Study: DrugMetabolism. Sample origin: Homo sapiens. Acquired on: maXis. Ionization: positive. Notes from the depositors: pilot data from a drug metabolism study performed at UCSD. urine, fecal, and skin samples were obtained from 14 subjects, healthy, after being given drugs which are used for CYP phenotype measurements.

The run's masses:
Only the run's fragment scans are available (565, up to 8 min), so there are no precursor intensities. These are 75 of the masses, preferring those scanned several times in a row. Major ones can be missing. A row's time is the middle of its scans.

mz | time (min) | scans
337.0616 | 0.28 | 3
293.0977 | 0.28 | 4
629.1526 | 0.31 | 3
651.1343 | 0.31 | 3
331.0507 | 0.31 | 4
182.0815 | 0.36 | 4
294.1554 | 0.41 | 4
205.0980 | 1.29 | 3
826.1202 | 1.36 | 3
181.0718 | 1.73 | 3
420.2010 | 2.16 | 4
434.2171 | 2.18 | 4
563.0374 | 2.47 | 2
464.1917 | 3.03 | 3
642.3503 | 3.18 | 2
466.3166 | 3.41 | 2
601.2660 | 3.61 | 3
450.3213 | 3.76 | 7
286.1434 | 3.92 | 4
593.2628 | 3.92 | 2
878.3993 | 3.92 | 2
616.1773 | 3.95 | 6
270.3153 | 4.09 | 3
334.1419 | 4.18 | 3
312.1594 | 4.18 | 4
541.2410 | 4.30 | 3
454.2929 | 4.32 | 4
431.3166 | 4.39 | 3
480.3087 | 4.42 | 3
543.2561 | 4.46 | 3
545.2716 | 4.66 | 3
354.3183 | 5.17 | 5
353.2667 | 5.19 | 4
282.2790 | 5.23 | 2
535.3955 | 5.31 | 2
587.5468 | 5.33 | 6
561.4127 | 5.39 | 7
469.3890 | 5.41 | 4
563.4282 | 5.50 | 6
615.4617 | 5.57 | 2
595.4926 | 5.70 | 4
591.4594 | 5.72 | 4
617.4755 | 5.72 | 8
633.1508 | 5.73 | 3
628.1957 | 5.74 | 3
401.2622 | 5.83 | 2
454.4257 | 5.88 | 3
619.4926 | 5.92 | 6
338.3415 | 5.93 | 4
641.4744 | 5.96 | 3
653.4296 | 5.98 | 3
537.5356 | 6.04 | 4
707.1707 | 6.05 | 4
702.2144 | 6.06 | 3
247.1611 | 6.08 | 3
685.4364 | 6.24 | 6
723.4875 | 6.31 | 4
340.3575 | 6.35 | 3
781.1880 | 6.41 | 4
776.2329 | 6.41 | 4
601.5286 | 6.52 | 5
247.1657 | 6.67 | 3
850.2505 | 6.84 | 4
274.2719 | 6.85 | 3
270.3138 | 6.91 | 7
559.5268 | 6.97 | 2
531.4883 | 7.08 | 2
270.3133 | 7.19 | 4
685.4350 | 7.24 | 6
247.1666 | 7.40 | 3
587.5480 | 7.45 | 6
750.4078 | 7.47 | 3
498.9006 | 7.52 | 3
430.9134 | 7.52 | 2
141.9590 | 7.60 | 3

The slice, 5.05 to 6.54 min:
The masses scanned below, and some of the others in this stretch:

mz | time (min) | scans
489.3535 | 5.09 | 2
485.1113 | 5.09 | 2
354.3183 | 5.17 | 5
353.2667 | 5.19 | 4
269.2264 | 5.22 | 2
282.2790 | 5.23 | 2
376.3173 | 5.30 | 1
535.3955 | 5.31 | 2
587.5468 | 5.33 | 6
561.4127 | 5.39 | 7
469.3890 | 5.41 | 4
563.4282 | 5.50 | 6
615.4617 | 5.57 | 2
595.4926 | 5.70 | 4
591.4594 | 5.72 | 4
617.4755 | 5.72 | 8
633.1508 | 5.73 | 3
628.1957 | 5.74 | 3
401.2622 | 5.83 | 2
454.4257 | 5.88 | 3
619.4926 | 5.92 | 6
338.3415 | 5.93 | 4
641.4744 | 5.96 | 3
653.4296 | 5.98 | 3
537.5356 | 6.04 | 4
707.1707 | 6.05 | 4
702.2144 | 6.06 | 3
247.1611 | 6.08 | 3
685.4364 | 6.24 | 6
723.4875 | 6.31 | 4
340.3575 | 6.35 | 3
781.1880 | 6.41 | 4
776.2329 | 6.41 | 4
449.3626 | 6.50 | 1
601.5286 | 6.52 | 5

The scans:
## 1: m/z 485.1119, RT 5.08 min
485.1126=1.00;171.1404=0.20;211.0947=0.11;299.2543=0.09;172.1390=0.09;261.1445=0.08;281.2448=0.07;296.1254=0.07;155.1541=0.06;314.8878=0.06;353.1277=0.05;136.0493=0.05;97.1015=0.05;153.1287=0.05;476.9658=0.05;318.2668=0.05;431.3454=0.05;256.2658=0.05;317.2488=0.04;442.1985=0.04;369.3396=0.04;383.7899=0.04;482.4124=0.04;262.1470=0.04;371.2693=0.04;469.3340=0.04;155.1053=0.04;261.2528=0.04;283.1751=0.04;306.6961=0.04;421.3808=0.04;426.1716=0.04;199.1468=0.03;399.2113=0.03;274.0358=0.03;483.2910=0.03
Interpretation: Best ion formula, uncertain: C23H21F3N2NaO3S+. This ion alone may not settle the call.

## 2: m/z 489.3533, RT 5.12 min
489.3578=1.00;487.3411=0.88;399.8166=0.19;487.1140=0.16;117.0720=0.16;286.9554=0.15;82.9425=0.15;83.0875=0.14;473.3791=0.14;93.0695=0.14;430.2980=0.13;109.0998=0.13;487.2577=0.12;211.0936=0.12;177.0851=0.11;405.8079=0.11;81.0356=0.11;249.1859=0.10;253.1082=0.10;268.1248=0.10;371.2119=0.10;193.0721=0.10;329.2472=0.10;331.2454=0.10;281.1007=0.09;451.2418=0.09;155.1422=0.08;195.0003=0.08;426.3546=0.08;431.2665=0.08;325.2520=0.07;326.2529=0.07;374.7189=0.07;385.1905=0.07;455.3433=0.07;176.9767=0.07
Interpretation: Best ion formula, uncertain: C30H49O5+. A better scan would help confirm this.

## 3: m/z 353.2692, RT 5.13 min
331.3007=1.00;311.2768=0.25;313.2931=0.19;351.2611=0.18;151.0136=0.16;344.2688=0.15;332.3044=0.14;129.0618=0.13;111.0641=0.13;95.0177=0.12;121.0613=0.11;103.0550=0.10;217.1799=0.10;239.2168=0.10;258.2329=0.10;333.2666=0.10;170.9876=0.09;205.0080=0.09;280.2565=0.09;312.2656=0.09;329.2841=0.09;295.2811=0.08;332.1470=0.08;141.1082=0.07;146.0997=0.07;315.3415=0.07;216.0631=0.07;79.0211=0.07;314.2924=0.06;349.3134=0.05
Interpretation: Best ion formula, uncertain: C19H38NaO4+. This ion alone may not settle the call. Much of the strong signal is not assigned to this ion.

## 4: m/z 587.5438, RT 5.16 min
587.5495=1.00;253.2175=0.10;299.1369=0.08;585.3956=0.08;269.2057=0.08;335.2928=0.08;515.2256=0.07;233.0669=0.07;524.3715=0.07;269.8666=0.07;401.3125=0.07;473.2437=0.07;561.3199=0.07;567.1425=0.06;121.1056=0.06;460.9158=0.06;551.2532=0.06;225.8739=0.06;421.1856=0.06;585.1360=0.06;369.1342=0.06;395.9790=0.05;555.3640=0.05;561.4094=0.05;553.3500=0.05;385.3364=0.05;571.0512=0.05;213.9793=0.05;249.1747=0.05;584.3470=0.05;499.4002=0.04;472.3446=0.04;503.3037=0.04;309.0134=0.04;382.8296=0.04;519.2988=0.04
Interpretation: Best ion formula, uncertain: C36H72N2NaO2+. This ion alone may not settle the call.

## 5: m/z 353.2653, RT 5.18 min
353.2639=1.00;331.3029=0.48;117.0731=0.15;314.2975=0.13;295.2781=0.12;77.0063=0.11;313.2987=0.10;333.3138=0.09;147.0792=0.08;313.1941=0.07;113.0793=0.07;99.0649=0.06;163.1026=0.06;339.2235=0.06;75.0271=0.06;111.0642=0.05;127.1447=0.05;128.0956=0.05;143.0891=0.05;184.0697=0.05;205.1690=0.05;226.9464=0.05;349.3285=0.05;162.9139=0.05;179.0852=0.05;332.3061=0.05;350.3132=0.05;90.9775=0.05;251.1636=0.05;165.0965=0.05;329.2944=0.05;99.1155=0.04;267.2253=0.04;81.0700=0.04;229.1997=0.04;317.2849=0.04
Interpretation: Best ion formula, uncertain: C19H38NaO4+. This ion alone may not settle the call. Much of the strong signal is not assigned to this ion.

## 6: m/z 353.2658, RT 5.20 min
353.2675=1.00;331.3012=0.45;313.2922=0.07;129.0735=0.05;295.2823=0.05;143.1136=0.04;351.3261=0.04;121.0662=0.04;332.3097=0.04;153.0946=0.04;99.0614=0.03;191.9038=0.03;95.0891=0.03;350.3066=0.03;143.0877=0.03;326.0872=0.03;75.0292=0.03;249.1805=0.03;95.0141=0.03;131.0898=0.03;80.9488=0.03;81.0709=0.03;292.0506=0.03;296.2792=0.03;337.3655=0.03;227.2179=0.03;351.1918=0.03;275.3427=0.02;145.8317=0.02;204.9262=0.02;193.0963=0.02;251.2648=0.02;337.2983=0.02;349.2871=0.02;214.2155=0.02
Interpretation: Best ion formula, uncertain: C19H38NaO4+. This ion alone may not settle the call.

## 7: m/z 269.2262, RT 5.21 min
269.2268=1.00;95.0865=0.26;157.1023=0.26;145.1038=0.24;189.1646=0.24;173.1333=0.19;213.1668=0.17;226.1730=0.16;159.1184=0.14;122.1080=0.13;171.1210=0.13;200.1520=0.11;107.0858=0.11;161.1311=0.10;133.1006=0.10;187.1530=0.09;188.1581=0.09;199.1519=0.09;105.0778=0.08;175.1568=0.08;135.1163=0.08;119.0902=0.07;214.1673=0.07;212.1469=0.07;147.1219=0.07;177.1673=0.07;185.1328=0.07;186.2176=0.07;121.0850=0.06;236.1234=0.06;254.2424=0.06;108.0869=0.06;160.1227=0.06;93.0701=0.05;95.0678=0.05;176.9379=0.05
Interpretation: Best ion formula, uncertain: C20H29+.

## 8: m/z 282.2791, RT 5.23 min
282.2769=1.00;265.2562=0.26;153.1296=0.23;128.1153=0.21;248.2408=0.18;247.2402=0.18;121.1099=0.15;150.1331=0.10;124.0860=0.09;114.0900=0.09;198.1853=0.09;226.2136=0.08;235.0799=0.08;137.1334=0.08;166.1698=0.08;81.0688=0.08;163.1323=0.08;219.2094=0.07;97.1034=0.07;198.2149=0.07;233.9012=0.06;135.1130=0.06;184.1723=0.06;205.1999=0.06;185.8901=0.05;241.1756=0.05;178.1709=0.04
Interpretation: Best ion formula, uncertain: C18H36NO+.

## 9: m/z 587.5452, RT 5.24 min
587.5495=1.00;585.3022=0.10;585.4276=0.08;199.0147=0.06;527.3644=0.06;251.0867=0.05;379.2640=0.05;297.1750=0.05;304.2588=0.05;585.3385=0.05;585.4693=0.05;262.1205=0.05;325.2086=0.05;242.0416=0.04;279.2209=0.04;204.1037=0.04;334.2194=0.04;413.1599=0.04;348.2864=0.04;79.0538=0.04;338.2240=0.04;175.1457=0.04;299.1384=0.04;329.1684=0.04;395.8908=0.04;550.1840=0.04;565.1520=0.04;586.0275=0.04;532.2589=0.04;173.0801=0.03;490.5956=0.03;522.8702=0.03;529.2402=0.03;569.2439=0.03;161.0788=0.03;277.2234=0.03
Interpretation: Best ion formula, uncertain: C36H72N2NaO2+. This ion alone may not settle the call.

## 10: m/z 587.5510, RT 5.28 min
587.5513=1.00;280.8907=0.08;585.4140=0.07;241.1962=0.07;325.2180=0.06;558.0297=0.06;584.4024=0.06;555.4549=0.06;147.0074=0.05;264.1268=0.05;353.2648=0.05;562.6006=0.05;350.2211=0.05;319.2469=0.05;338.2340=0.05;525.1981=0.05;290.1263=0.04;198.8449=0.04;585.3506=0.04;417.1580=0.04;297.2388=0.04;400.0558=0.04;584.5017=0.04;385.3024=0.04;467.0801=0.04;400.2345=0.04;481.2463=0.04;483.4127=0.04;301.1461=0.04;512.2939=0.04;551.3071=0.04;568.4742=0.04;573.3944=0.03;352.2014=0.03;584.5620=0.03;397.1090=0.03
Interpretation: Composition C36H72N2NaO2+; not identified further. This ion alone may not settle the call.

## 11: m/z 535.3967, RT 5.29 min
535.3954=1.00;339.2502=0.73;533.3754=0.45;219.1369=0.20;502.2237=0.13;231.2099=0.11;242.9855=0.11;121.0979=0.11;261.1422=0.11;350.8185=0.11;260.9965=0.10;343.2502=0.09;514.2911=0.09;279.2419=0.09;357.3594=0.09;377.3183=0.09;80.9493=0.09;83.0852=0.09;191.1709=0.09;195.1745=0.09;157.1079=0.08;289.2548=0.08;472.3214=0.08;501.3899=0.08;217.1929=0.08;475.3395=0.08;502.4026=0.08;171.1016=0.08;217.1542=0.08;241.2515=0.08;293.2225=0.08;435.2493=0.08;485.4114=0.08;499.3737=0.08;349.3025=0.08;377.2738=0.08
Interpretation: Mass differences fit 2 H2O to 499.3737. Small ions: 83.0852 C6H11+. No confident formula. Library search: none.

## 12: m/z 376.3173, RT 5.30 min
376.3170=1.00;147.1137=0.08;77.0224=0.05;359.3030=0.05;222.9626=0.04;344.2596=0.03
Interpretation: Composition C22H43NNaO2+; not identified further. This ion alone may not settle the call. Confidence 0.96.

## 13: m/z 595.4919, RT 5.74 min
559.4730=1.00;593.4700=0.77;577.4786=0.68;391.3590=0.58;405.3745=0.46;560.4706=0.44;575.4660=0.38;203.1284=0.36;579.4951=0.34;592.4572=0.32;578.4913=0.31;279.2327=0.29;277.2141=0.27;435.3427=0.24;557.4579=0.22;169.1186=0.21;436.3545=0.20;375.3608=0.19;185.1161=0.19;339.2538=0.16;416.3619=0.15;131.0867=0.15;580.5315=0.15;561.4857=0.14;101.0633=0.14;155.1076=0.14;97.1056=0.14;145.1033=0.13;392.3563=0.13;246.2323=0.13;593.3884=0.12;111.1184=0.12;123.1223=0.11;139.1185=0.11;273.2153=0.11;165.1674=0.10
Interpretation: Best ion formula, uncertain: C36H67O6+. Confidence 0.80.
Assigned peaks: 131.0867 C10H11+; 155.1076 C9H15O2+; 185.1161 C10H17O3+; 203.1284 C10H19O4+; 277.2141 C18H29O2+; 279.2327 C18H31O2+; 339.2538 C20H35O4+; 375.3608 C26H47O+; 391.3590 C26H47O2+; 405.3745 C27H49O2+ (loss of C9H18O4); 435.3427 C27H47O4+ (loss of C9H20O2); 559.4730 C36H63O4+ (loss of 2 H2O); 577.4786 C36H65O5+ (loss of H2O)

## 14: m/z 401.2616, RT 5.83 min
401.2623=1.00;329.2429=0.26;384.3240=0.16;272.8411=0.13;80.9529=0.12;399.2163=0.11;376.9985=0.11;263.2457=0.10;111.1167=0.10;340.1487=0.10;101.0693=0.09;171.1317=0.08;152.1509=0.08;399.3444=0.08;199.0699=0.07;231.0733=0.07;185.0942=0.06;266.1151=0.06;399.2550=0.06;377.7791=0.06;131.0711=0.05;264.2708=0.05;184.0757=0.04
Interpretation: Small ions: 111.1167 C8H15+, 101.0693 C4H9N2O+. No confident formula. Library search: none.

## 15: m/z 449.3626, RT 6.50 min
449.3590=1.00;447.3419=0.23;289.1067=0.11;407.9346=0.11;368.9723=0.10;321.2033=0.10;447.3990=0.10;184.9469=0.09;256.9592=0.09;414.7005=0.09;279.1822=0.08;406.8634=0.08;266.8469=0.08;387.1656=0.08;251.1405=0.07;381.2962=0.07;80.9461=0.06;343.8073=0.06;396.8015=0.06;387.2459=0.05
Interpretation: Best ion formula, uncertain: C26H50NaO4+. This ion alone may not settle the call.

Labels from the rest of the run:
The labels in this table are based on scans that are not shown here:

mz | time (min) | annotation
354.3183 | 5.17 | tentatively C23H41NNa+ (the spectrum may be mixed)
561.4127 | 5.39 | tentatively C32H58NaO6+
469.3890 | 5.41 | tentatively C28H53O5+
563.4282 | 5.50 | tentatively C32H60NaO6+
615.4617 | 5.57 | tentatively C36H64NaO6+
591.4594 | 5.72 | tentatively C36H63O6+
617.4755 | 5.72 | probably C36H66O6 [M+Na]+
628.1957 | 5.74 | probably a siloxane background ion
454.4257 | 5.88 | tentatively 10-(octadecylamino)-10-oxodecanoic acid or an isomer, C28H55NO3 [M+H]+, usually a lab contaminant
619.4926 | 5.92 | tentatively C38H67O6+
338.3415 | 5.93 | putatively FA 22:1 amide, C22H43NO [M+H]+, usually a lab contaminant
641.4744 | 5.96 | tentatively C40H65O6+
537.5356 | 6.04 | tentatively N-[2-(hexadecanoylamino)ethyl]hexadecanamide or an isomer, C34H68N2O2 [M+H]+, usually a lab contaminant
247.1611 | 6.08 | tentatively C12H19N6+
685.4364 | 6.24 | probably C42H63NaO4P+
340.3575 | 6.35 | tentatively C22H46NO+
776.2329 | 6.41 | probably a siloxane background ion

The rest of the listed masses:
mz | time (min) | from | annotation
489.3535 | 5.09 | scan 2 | tentatively C30H49O5+
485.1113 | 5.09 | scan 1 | tentatively C23H21F3N2NaO3S+
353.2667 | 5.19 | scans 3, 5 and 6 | tentatively C19H38NaO4+ (the spectrum may be mixed)
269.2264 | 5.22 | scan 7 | tentatively C20H29+
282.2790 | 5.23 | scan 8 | tentatively C18H36NO+
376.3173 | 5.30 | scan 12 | probably C22H43NNaO2+
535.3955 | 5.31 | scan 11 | unknown
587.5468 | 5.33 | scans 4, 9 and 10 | tentatively C36H72N2NaO2+
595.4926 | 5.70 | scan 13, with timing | probably [M+H]+ of the molecule that gives 617.4755 (C36H66O6)
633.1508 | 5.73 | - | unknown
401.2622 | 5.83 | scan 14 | unknown
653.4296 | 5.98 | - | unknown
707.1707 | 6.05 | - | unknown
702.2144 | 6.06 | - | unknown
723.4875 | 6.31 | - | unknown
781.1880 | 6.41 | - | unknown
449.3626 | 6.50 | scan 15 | tentatively C26H50NaO4+
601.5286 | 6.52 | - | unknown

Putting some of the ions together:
- At 5.72 min, 2 masses probably come from one molecule, C36H66O6: 617.4755 [M+Na]+ and 595.4926 [M+H]+.